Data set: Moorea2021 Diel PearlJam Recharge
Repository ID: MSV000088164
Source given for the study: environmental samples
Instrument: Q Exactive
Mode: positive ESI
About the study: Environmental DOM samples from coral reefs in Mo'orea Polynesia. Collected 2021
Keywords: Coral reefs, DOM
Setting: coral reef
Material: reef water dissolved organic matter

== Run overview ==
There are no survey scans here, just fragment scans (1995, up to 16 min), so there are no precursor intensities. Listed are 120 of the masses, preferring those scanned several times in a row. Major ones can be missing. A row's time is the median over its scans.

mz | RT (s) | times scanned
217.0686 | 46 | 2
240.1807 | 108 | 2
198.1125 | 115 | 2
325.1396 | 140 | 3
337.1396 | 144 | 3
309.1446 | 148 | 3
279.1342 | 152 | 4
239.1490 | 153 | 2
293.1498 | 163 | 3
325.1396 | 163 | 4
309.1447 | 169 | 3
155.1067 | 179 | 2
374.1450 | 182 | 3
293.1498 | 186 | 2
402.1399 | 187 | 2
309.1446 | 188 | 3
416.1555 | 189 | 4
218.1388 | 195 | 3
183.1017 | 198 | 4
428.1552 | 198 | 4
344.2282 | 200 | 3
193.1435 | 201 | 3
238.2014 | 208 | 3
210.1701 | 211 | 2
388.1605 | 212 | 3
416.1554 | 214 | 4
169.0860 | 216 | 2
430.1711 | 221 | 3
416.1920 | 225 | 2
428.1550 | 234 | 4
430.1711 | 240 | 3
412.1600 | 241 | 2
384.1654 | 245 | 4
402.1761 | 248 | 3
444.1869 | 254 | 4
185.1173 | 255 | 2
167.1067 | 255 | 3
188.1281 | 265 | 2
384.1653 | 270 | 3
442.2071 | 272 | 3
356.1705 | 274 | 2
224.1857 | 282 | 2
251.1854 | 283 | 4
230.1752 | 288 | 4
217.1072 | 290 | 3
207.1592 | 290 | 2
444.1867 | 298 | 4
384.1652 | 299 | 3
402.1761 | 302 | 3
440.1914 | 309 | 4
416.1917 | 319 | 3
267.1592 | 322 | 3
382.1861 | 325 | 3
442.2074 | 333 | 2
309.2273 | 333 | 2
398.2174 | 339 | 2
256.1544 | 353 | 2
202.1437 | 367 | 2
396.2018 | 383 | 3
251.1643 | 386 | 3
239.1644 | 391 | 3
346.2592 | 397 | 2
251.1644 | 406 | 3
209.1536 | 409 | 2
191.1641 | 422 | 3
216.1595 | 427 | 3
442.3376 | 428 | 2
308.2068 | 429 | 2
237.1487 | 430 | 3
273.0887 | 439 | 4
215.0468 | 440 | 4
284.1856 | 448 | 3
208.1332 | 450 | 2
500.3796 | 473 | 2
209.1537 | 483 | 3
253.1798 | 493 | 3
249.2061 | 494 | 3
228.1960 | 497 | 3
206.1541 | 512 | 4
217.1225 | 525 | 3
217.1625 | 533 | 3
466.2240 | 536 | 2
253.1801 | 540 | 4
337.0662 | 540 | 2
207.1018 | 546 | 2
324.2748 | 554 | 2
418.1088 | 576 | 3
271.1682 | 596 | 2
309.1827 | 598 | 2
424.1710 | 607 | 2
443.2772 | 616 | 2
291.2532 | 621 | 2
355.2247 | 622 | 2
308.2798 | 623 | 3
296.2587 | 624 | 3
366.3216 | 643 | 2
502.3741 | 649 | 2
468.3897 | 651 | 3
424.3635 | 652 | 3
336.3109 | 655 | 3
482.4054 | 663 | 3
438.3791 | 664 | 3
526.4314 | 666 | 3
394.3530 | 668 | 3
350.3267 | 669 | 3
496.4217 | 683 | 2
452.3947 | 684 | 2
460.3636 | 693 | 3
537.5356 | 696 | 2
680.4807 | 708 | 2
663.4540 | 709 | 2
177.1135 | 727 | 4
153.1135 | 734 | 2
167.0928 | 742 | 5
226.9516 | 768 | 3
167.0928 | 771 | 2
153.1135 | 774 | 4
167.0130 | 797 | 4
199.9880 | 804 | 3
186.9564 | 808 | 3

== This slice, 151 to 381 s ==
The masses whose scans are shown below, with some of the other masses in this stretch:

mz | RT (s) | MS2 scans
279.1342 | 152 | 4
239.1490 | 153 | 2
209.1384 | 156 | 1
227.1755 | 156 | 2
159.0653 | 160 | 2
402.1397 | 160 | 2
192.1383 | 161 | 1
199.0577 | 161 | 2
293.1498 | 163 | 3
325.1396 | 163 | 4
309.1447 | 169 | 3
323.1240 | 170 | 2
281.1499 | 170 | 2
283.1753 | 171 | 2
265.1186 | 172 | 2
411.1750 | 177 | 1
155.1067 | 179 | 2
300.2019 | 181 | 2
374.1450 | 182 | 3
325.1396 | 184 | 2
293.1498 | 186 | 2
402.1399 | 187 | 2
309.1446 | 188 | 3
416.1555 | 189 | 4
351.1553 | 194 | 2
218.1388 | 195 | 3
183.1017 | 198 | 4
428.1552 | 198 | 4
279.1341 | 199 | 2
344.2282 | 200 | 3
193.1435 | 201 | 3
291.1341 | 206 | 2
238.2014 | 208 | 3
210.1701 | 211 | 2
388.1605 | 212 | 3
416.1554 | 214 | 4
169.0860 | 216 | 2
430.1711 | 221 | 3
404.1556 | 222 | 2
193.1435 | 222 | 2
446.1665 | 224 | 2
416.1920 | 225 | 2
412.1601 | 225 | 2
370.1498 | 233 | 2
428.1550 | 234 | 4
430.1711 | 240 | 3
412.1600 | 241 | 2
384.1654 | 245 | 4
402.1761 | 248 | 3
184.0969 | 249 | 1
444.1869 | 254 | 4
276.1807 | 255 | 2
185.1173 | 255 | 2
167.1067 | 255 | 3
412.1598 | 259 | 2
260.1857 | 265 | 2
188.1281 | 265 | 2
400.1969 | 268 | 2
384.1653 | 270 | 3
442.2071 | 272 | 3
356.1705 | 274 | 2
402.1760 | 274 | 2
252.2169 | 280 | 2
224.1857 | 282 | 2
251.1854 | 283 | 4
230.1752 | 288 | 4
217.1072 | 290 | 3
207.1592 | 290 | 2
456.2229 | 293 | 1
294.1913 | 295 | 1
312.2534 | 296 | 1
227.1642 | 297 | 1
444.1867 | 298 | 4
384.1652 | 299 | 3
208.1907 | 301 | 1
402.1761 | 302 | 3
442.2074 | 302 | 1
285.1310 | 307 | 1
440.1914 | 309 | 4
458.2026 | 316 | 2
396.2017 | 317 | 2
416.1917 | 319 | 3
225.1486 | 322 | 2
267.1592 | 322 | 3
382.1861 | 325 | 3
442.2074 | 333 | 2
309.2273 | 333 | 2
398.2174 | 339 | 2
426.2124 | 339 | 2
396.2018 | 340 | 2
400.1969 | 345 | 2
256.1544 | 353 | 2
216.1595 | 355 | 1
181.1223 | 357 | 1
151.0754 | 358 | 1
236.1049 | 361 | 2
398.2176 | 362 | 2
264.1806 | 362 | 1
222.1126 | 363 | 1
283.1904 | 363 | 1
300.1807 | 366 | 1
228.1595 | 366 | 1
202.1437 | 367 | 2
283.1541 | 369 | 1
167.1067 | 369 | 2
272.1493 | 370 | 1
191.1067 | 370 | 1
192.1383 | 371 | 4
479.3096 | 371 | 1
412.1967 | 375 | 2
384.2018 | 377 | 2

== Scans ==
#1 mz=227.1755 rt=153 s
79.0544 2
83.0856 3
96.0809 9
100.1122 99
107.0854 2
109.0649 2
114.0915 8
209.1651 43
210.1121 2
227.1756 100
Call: Composition C12H23N2O2+; not identified further. Estimated probability 1.00.
Peaks: 96.0809 = C6H10N+; 100.1122 = C6H14N+; 114.0915 = C6H12NO+; 209.1651 = C12H21N2O+ (H2O lost); 227.1756 = precursor

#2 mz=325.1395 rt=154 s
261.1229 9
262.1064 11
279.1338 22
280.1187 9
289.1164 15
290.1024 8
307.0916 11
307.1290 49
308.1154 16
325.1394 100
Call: Composition C15H21N2O6+; not identified further. Estimated probability 0.99.
Peaks: 261.1229 = C14H17N2O3+ (CH2O2 + H2O lost); 279.1338 = C14H19N2O4+ (CH2O2 lost); 280.1187 = C14H18NO5+ (CH3NO lost); 290.1024 = C15H16NO5+ (H2O + NH3 lost); 307.1290 = C15H19N2O5+ (H2O lost); 325.1394 = precursor

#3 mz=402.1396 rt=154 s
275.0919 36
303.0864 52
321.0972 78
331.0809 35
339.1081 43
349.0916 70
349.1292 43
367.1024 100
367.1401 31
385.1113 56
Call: C17H24NO10+; most likely C17H20O10 as [M+NH4]+. No structure assigned. Estimated probability 0.94.
Peaks: 275.0919 = C15H15O5+; 303.0864 = C16H15O6+; 321.0972 = C16H17O7+; 331.0809 = C17H15O7+; 339.1081 = C16H19O8+ (CH5NO2 lost); 349.0916 = C17H17O8+ (2 H2O + NH3 lost); 367.1024 = C17H19O9+ (H2O + NH3 lost)

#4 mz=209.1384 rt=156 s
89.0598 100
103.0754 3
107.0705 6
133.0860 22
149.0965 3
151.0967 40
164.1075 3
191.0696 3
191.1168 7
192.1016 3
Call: C9H21O5+; most likely C9H20O5 as [M+H]+. No structure assigned. Estimated probability 0.97.
Peaks: 89.0598 = C4H9O2+; 107.0705 = C4H11O3+; 133.0860 = C6H13O3+ (C3H8O2 lost); 151.0967 = C6H15O4+ (C3H6O lost)

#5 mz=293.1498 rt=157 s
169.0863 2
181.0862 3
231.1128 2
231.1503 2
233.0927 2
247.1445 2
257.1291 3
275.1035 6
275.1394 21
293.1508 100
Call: Composition C15H21N2O4+; not identified further. Estimated probability 0.96.
Peaks: 169.0863 = C9H13O3+; 181.0862 = C10H13O3+; 231.1128 = C13H15N2O2+ (C2H6O2 lost); 231.1503 = C14H19N2O+ (CH2O3 lost); 233.0927 = C12H13N2O3+ (C3H8O lost); 247.1445 = C14H19N2O2+ (CH2O2 lost); 257.1291 = C15H17N2O2+ (2 H2O lost); 275.1394 = C15H19N2O3+ (H2O lost); 293.1508 = precursor
Chance of each structure for C15H20N2O4 [M+H]+: Fusarochromanone, CC1(C)CC(=O)c2c(ccc(C(=O)CC(N)CO)c2N)O1: 0.15; CC(O)C1C(=O)N2C(C(=O)O)=C(C=CC3CCCN3)CC12: 0.03; other: 0.82

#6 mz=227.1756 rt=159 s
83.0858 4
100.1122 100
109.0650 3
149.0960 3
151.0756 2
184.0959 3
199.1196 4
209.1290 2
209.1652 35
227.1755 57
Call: Composition C12H23N2O2+; not identified further. Estimated probability 1.00.
Peaks: 83.0858 = C6H11+; 100.1122 = C6H14N+; 209.1652 = C12H21N2O+ (H2O lost); 227.1755 = precursor

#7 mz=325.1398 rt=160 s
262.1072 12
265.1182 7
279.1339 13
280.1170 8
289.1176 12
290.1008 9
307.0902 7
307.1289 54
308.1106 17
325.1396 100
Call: Composition C15H21N2O6+; not identified further. Estimated probability 0.99.
Peaks: 262.1072 = C14H16NO4+ (CH5NO2 lost); 265.1182 = C13H17N2O4+ (C2H4O2 lost); 279.1339 = C14H19N2O4+ (CH2O2 lost); 307.1289 = C15H19N2O5+ (H2O lost); 325.1396 = precursor

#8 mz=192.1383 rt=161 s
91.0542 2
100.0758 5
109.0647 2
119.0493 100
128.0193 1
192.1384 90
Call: Composition C12H18NO+; not identified further. Estimated probability 1.00. Likely class: Benzene and substituted derivatives.
Peaks: 100.0758 = C5H10NO+ (C7H8 lost); 119.0493 = C8H7O+ (C4H11N lost); 192.1384 = precursor

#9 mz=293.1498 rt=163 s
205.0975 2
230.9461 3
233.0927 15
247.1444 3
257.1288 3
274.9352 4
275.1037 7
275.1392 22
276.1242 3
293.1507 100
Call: Composition C15H21N2O4+; not identified further. Possibly formed in the source. Estimated probability 0.95.
Peaks: 205.0975 = C11H13N2O2+ (C4H8O2 lost); 233.0927 = C12H13N2O3+ (C3H8O lost); 247.1444 = C14H19N2O2+ (CH2O2 lost); 257.1288 = C15H17N2O2+ (2 H2O lost); 275.1392 = C15H19N2O3+ (H2O lost); 276.1242 = C15H18NO4+ (NH3 lost); 293.1507 = precursor

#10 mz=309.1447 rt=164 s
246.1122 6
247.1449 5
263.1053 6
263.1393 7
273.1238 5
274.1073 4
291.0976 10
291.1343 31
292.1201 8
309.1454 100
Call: Composition C15H21N2O5+; not identified further. Estimated probability 0.99.
Peaks: 246.1122 = C14H16NO3+ (CH5NO2 lost); 247.1449 = C14H19N2O2+ (CH2O3 lost); 263.1393 = C14H19N2O3+ (CH2O2 lost); 273.1238 = C15H17N2O3+ (2 H2O lost); 274.1073 = C15H16NO4+ (H2O + NH3 lost); 291.1343 = C15H19N2O4+ (H2O lost); 309.1454 = precursor

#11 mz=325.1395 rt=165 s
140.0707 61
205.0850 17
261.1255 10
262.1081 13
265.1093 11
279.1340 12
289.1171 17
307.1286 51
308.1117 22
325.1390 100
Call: Composition C15H21N2O6+; not identified further. Estimated probability 0.99.
Peaks: 140.0707 = C7H10NO2+; 262.1081 = C14H16NO4+ (CH5NO2 lost); 279.1340 = C14H19N2O4+ (CH2O2 lost); 307.1286 = C15H19N2O5+ (H2O lost); 325.1390 = precursor

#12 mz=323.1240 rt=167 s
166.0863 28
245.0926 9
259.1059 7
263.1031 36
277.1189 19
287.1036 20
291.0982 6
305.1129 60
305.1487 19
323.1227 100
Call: Composition C15H19N2O6+; not identified further. Estimated probability 0.99.
Peaks: 166.0863 = C9H12NO2+; 245.0926 = C13H13N2O3+ (C2H6O3 lost); 259.1059 = C11H17NO6+•; 263.1031 = C13H15N2O4+ (C2H4O2 lost); 277.1189 = C14H17N2O4+ (CH2O2 lost); 287.1036 = C15H15N2O4+ (2 H2O lost); 291.0982 = C14H15N2O5+ (CH4O lost); 305.1129 = C15H17N2O5+ (H2O lost); 323.1227 = precursor

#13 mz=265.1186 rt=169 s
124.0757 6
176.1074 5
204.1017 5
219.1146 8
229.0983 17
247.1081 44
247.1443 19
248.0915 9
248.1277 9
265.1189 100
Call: Composition C13H17N2O4+; not identified further. Estimated probability 0.99.
Peaks: 124.0757 = C7H10NO+; 176.1074 = C11H14NO+ (C2H3NO3 lost); 204.1017 = C12H14NO2+ (CH3NO2 lost); 229.0983 = C13H13N2O2+ (2 H2O lost); 247.1081 = C13H15N2O3+ (H2O lost); 248.0915 = C13H14NO4+ (NH3 lost); 265.1189 = precursor

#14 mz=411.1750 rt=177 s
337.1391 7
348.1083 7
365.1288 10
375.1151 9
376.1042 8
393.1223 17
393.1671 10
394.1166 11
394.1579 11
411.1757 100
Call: Not annotated.

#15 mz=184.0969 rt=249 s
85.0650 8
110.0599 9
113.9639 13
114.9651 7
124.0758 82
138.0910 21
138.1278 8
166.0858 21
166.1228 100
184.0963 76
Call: Composition C9H14NO3+; not identified further. Estimated probability 1.00.
Peaks: 85.0650 = C5H9O+ (C4H5NO2 lost); 110.0599 = C6H8NO+ (C3H6O2 lost); 124.0758 = C7H10NO+ (C2H4O2 lost); 138.0910 = C8H12NO+ (CH2O2 lost); 166.0858 = C9H12NO2+ (H2O lost); 184.0963 = precursor

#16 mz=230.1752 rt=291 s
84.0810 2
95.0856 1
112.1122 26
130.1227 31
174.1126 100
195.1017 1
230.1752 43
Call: [M+H]+ of C12H23NO3, probably Icaridin, CCC(C)OC(=O)N1CCCCC1CCO. Estimated probability 0.81. Likely class: Piperidines.
Peaks: 112.1122 = C7H14N+; 130.1227 = C7H16NO+ from *N1CCCCC1CCO; 174.1126 = C8H16NO3+ from *OC(=O)N1CCCCC1CCO; 230.1752 = precursor
Chance of each structure for C12H23NO3 [M+H]+: Icaridin, CCC(C)OC(=O)N1CCCCC1CCO: 0.81; other: 0.19

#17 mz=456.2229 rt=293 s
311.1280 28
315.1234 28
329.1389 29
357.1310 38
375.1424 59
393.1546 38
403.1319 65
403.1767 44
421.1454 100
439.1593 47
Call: C22H34NO9+; most likely C22H30O9 as [M+NH4]+. No structure assigned.

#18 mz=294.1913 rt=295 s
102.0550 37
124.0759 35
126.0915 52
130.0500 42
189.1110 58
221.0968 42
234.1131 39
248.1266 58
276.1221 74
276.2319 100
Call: Tentative composition C13H28NO6+. A better scan would help confirm this.

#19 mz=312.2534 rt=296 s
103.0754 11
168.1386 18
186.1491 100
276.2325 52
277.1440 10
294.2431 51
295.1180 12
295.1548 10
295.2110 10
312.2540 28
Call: C18H34NO3+; most likely C18H33NO3 as [M+H]+. No structure assigned. Estimated probability 0.76.
Peaks: 103.0754 = C5H11O2+; 168.1386 = C10H18NO+; 186.1491 = C10H20NO2+; 276.2325 = C18H30NO+ (2 H2O lost); 294.2431 = C18H32NO2+ (H2O lost); 312.2540 = precursor

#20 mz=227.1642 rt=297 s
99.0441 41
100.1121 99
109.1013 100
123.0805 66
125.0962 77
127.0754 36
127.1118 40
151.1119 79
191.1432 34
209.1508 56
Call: C13H23O3+; most likely C13H22O3 as [M+H]+. No structure assigned. Estimated probability 0.88.
Peaks: 99.0441 = C5H7O2+; 109.1013 = C8H13+; 123.0805 = C8H11O+; 125.0962 = C8H13O+; 127.0754 = C7H11O2+; 127.1118 = C8H15O+; 151.1119 = C10H15O+ (C3H8O2 lost); 191.1432 = C13H19O+ (2 H2O lost)
Chance of each structure for C13H22O3 [M+H]+: 6,6-dimethyl-2,5,10-undecanetrione, CC(=O)CCCC(C)(C)C(=O)CCC(C)=O: 0.19; other: 0.81

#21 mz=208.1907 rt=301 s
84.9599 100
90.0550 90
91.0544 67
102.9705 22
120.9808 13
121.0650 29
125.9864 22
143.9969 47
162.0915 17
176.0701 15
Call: Tentative composition C10H26NO3+. The call may need more than this one scan. Much of the strong signal is not assigned to this ion.

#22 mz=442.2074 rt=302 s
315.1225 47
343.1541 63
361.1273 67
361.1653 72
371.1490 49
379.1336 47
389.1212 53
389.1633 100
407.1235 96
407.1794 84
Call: Composition C21H32NO9+; not identified further. A better scan would help confirm this.

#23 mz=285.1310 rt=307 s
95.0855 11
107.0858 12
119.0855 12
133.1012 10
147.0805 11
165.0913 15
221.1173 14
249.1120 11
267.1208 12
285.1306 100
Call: C12H22NaO6+; most likely C12H22O6 as [M+Na]+. No structure assigned. Another ion of the same compound would help confirm this. Estimated probability 0.90.
Peaks: 95.0855 = C7H11+; 107.0858 = C8H11+; 119.0855 = C9H11+; 133.1012 = C10H13+; 147.0805 = C10H11O+; 165.0913 = C10H13O2+; 267.1208 = C12H20NaO5+ (H2O lost); 285.1306 = precursor

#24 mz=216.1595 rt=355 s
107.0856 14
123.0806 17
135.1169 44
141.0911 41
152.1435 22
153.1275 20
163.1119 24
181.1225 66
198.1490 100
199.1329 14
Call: C11H22NO3+; most likely C11H21NO3 as [M+H]+. No structure assigned. Estimated probability 0.97.
Peaks: 107.0856 = C8H11+; 123.0806 = C8H11O+; 135.1169 = C10H15+; 141.0911 = C8H13O2+ (C3H9NO lost); 152.1435 = C10H18N+ (CH2O2 + H2O lost); 153.1275 = C10H17O+ (CH5NO2 lost); 163.1119 = C11H15O+ (2 H2O + NH3 lost); 181.1225 = C11H17O2+ (H2O + NH3 lost); 198.1490 = C11H20NO2+ (H2O lost); 199.1329 = C11H19O3+ (NH3 lost)
Chance of each structure for C11H21NO3 [M+H]+: 11-amino-11-oxoundecanoic acid, NC(=O)CCCCCCCCCC(=O)O (in silico): 0.19; 11-amino-2-oxoundecanoic acid, NCCCCCCCCCC(=O)C(=O)O: 0.03; other: 0.78

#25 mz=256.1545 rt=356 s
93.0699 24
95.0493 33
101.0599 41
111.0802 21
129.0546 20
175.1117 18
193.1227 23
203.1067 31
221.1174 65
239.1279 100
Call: C13H22NO4+; most likely C13H18O4 as [M+NH4]+. No structure assigned. Estimated probability 0.96.
Peaks: 93.0699 = C7H9+; 95.0493 = C6H7O+; 101.0599 = C5H9O2+; 111.0802 = C7H11O+; 129.0546 = C6H9O3+; 175.1117 = C12H15O+; 193.1227 = C12H17O2+ (CH5NO2 lost); 203.1067 = C13H15O2+ (2 H2O + NH3 lost); 221.1174 = C13H17O3+ (H2O + NH3 lost); 239.1279 = C13H19O4+ (NH3 lost)

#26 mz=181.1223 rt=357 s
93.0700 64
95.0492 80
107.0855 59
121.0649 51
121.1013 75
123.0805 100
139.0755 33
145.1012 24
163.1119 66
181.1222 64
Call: Composition C11H17O2+; not identified further. Estimated probability 1.00.
Peaks: 93.0700 = C7H9+ (C4H8O2 lost); 95.0492 = C6H7O+ (C5H10O lost); 107.0855 = C8H11+ (C3H6O2 lost); 121.0649 = C8H9O+ (C3H8O lost); 121.1013 = C9H13+ (C2H4O2 lost); 123.0805 = C8H11O+ (C3H6O lost); 139.0755 = C8H11O2+ (C3H6 lost); 145.1012 = C11H13+ (2 H2O lost); 163.1119 = C11H15O+ (H2O lost); 181.1222 = precursor

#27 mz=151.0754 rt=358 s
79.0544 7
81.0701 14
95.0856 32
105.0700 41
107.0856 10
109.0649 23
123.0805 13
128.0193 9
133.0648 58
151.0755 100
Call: Composition C9H11O2+; not identified further. Estimated probability 1.00.
Peaks: 79.0544 = C6H7+ (C3H4O2 lost); 81.0701 = C6H9+ (C3H2O2 lost); 95.0856 = C7H11+ (C2O2 lost); 105.0700 = C8H9+ (CH2O2 lost); 107.0856 = C8H11+ (CO2 lost); 109.0649 = C7H9O+ (C2H2O lost); 123.0805 = C8H11O+ (CO lost); 133.0648 = C9H9O+ (H2O lost); 151.0755 = precursor

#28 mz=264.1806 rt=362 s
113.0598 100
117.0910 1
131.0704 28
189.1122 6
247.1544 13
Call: C12H26NO5+; most likely C12H22O5 as [M+NH4]+. No structure assigned. Estimated probability 0.96.
Peaks: 113.0598 = C6H9O2+; 131.0704 = C6H11O3+; 189.1122 = C9H17O4+ (C3H9NO lost); 247.1544 = C12H23O5+ (NH3 lost)

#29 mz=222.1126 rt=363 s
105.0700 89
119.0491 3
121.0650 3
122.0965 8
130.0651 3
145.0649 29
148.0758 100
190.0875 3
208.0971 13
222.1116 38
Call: C12H16NO3+; most likely C12H15NO3 as [M+H]+. No structure assigned. Estimated probability 0.99.
Peaks: 105.0700 = C8H9+; 122.0965 = C8H12N+; 145.0649 = C10H9O+ (C2H7NO2 lost); 148.0758 = C9H10NO+ (C3H6O2 lost); 208.0971 = C11H14NO3+ (CH2 lost); 222.1116 = precursor
Chance of each structure for C12H15NO3 [M+H]+: methyl 3-oxo-3-(2-phenylethylamino)propanoate, COC(=O)CC(=O)NCCc1ccccc1: 0.18; O=C(O)CCC(=O)NCCc1ccccc1: 0.04; other: 0.78

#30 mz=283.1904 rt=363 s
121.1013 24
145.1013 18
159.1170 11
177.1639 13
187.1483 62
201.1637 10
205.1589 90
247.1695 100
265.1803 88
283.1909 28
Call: C16H27O4+; most likely C16H26O4 as [M+H]+. No structure assigned. Estimated probability 0.95.
Peaks: 121.1013 = C9H13+; 145.1013 = C11H13+; 177.1639 = C13H21+; 187.1483 = C14H19+; 201.1637 = C15H21+; 205.1589 = C14H21O+ (C2H6O3 lost); 247.1695 = C16H23O2+ (2 H2O lost); 265.1803 = C16H25O3+ (H2O lost); 283.1909 = precursor

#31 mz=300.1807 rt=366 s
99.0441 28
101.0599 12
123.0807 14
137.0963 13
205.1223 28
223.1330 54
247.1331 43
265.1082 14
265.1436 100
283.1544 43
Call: C15H26NO5+; most likely C15H22O5 as [M+NH4]+. No structure assigned. Estimated probability 0.96.
Peaks: 99.0441 = C5H7O2+; 101.0599 = C5H9O2+; 123.0807 = C8H11O+; 137.0963 = C9H13O+; 205.1223 = C13H17O2+; 223.1330 = C13H19O3+ (C2H7NO2 lost); 247.1331 = C15H19O3+ (2 H2O + NH3 lost); 265.1436 = C15H21O4+ (H2O + NH3 lost); 283.1544 = C15H23O5+ (NH3 lost)
Chance of each structure for C15H22O5 [M+NH4]+: 2,5,8,11,14-Pentadecanepentone, CC(=O)CCC(=O)CCC(=O)CCC(=O)CCC(C)=O: 0.13; other: 0.87

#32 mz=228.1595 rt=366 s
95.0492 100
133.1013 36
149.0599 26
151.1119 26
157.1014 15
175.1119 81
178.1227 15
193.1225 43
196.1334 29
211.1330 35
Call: Composition C12H22NO3+; not identified further. Estimated probability 1.00.
Peaks: 95.0492 = C6H7O+; 133.1013 = C10H13+; 151.1119 = C10H15O+ (C2H7NO2 lost); 157.1014 = C12H13+; 175.1119 = C12H15O+ (2 H2O + NH3 lost); 178.1227 = C11H16NO+; 193.1225 = C12H17O2+ (H2O + NH3 lost); 196.1334 = C11H18NO2+ (CH4O lost); 211.1330 = C12H19O3+ (NH3 lost)

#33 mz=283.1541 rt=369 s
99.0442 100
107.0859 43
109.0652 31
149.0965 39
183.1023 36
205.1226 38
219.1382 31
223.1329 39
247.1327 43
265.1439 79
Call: Appears at about the same time as scan 31, and together they fit one molecule, C15H22O5, as [M+NH4]+ there and [M+H]+ here. So this ion is probably C15H23O5+.
Peaks: 99.0442 = C5H7O2+; 107.0859 = C8H11+; 109.0652 = C7H9O+; 149.0965 = C10H13O+; 183.1023 = C10H15O3+; 205.1226 = C13H17O2+ (C2H6O3 lost); 219.1382 = C14H19O2+ (CH2O2 + H2O lost); 223.1329 = C13H19O3+ (C2H4O2 lost); 247.1327 = C15H19O3+ (2 H2O lost); 265.1439 = C15H21O4+ (H2O lost)

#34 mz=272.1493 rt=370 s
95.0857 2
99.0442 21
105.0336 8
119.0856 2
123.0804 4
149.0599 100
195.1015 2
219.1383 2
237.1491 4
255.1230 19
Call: C13H22NO5+; most likely C13H18O5 as [M+NH4]+. No structure assigned. Estimated probability 0.97.
Peaks: 99.0442 = C5H7O2+; 105.0336 = C7H5O+; 149.0599 = C9H9O2+; 255.1230 = C13H19O5+ (NH3 lost)

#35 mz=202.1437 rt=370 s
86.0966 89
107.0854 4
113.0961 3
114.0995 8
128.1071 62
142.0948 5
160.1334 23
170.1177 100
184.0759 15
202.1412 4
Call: C10H20NO3+; most likely C10H19NO3 as [M+H]+. No structure assigned. Estimated probability 0.97.
Peaks: 86.0966 = C5H12N+; 128.1071 = C7H14NO+ (C3H6O2 lost); 160.1334 = C8H18NO2+ (C2H2O lost); 170.1177 = C9H16NO2+ (CH4O lost)

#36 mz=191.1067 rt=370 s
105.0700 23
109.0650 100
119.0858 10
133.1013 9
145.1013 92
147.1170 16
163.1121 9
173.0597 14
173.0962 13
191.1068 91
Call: Composition C12H15O2+; not identified further. Estimated probability 1.00.
Peaks: 105.0700 = C8H9+ (C4H6O2 lost); 109.0650 = C7H9O+ (C5H6O lost); 119.0858 = C9H11+ (C3H4O2 lost); 133.1013 = C10H13+ (C2H2O2 lost); 145.1013 = C11H13+ (CH2O2 lost); 147.1170 = C11H15+ (CO2 lost); 163.1121 = C11H15O+ (CO lost); 173.0962 = C12H13O+ (H2O lost); 191.1068 = precursor

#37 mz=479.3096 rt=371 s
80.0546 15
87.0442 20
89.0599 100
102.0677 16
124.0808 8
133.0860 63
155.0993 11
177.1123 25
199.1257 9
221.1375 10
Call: Fragments with one fitting formula: 133.0860 C6H13O3+, 89.0599 C4H9O2+, 87.0442 C4H7O2+.

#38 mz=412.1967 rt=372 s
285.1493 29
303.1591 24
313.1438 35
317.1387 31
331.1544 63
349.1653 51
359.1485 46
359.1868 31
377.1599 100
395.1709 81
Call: C20H30NO8+; most likely C20H26O8 as [M+NH4]+. No structure assigned. Estimated probability 0.97.
Peaks: 285.1493 = C18H21O3+; 303.1591 = C18H23O4+; 313.1438 = C19H21O4+; 317.1387 = C18H21O5+; 331.1544 = C19H23O5+; 349.1653 = C19H25O6+ (CH5NO2 lost); 359.1485 = C20H23O6+ (2 H2O + NH3 lost); 377.1599 = C20H25O7+ (H2O + NH3 lost); 395.1709 = C20H27O8+ (NH3 lost)

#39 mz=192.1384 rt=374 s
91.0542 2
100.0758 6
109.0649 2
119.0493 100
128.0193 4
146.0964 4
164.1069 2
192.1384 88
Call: Composition C12H18NO+; not identified further. Estimated probability 1.00. Likely class: Benzene and substituted derivatives.
Peaks: 100.0758 = C5H10NO+ (C7H8 lost); 119.0493 = C8H7O+ (C4H11N lost); 192.1384 = precursor

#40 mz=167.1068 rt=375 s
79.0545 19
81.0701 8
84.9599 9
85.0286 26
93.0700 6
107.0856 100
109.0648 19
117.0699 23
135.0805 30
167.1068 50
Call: Composition C10H15O2+; not identified further. Estimated probability 1.00.
Peaks: 79.0545 = C6H7+ (C4H8O2 lost); 81.0701 = C6H9+ (C4H6O2 lost); 85.0286 = C4H5O2+ (C6H10 lost); 93.0700 = C7H9+ (C3H6O2 lost); 107.0856 = C8H11+ (C2H4O2 lost); 109.0648 = C7H9O+ (C3H6O lost); 117.0699 = C9H9+; 135.0805 = C9H11O+ (CH4O lost); 167.1068 = precursor

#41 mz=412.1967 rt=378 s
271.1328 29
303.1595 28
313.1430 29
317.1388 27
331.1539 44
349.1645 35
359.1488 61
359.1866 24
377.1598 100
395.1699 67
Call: C20H30NO8+; most likely C20H26O8 as [M+NH4]+. No structure assigned. Estimated probability 0.96.
Peaks: 271.1328 = C17H19O3+; 303.1595 = C18H23O4+; 313.1430 = C19H21O4+; 317.1388 = C18H21O5+; 331.1539 = C19H23O5+; 349.1645 = C19H25O6+ (CH5NO2 lost); 359.1488 = C20H23O6+ (2 H2O + NH3 lost); 377.1598 = C20H25O7+ (H2O + NH3 lost); 395.1699 = C20H27O8+ (NH3 lost)

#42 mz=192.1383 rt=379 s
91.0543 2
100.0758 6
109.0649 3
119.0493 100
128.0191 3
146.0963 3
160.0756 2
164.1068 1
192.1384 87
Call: Composition C12H18NO+; not identified further. Estimated probability 1.00. Likely class: Benzene and substituted derivatives.
Peaks: 100.0758 = C5H10NO+ (C7H8 lost); 119.0493 = C8H7O+ (C4H11N lost); 192.1384 = precursor

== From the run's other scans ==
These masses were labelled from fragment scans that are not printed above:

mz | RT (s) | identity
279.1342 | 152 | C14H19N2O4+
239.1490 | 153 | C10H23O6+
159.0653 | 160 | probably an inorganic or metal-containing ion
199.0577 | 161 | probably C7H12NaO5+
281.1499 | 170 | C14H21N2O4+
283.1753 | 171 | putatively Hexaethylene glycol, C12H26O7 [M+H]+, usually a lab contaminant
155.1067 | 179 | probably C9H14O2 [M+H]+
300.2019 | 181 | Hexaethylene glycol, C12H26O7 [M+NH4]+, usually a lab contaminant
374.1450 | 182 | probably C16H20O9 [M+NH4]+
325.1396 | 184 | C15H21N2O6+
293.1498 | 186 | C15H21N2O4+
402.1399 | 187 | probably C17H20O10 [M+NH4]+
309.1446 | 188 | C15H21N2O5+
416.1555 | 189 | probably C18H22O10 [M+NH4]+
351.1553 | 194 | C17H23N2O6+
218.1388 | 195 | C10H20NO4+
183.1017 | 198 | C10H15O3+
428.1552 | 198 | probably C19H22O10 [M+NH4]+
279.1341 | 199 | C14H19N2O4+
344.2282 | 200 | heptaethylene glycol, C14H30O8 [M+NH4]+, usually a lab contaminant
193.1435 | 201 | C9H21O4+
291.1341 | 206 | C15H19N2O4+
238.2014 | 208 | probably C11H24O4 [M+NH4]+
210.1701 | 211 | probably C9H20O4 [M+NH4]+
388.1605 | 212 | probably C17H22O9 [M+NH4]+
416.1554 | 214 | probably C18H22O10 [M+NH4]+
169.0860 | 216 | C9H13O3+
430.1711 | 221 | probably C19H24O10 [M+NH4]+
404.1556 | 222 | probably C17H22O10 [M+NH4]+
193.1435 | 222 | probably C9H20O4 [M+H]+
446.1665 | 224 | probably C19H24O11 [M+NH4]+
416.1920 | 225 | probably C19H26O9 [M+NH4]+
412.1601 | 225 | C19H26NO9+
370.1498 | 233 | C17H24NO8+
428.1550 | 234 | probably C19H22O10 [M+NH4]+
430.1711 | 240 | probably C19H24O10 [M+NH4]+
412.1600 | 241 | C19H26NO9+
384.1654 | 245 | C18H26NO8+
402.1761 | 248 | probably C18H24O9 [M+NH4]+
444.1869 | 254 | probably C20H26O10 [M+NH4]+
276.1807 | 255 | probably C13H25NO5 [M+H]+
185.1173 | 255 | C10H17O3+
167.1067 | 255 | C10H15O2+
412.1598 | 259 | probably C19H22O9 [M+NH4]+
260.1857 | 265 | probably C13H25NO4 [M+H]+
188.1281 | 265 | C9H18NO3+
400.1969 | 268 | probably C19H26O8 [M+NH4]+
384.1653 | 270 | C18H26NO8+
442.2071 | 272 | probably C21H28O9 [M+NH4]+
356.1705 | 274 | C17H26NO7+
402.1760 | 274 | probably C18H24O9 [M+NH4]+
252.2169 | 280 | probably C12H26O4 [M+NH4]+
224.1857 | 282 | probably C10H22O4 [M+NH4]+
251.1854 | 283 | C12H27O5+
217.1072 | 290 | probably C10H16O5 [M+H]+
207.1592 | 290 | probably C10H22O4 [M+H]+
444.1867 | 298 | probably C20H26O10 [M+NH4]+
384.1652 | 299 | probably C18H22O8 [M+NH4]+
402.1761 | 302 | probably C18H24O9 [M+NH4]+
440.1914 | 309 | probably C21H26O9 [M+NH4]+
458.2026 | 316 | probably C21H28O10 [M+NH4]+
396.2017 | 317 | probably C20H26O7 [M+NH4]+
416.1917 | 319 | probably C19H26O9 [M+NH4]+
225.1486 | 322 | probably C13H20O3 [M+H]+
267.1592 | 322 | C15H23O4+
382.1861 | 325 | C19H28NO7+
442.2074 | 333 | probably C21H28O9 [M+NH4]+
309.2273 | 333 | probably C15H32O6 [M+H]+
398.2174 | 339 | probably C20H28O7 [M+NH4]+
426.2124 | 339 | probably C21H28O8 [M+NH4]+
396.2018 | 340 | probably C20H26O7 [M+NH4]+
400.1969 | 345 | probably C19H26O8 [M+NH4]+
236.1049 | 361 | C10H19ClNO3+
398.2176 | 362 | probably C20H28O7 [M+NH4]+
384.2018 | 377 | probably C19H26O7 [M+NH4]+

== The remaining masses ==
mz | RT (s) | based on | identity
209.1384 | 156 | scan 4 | probably C9H20O5 [M+H]+
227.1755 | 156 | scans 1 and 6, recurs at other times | C12H23N2O2+ (perhaps background, or a peak's tail)
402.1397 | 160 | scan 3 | probably C17H20O10 [M+NH4]+
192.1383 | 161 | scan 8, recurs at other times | C12H18NO+ (perhaps background, or a peak's tail)
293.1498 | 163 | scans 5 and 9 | C15H21N2O4+
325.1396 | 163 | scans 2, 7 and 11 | C15H21N2O6+
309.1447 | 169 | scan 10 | C15H21N2O5+
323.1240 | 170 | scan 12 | C15H19N2O6+
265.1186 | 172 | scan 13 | C13H17N2O4+
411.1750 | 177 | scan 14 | unknown
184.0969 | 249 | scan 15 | C9H14NO3+
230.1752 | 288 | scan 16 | likely Icaridin, C12H23NO3 [M+H]+
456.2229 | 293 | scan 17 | probably C22H30O9 [M+NH4]+
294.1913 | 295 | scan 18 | tentatively C13H28NO6+
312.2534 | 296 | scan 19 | probably C18H33NO3 [M+H]+
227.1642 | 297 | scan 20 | probably C13H22O3 [M+H]+
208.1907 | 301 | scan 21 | tentatively C10H26NO3+ (the spectrum may be mixed)
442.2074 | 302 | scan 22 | probably C21H32NO9+
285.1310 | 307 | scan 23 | probably C12H22O6 [M+Na]+
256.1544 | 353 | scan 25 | probably C13H18O4 [M+NH4]+
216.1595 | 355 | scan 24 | probably C11H21NO3 [M+H]+
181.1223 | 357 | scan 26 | C11H17O2+
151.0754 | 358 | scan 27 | C9H11O2+
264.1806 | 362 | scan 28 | probably C12H22O5 [M+NH4]+
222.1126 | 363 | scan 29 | probably C12H15NO3 [M+H]+
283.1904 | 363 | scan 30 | probably C16H26O4 [M+H]+
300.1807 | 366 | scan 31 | probably C15H22O5 [M+NH4]+
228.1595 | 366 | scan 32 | C12H22NO3+
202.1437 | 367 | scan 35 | probably C10H19NO3 [M+H]+
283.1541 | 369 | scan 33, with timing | probably [M+H]+ of the molecule that gives 300.1807 (C15H22O5)
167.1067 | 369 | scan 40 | C10H15O2+
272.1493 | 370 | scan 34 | probably C13H18O5 [M+NH4]+
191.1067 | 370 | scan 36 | C12H15O2+
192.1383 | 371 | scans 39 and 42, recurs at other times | C12H18NO+ (perhaps background, or a peak's tail)
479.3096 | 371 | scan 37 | unknown
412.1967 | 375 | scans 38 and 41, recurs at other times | probably C20H26O8 [M+NH4]+ (perhaps background, or a peak's tail)

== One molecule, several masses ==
- At 366 s, 2 masses probably come from one molecule, C15H22O5: 300.1807 [M+NH4]+ and 283.1541 [M+H]+.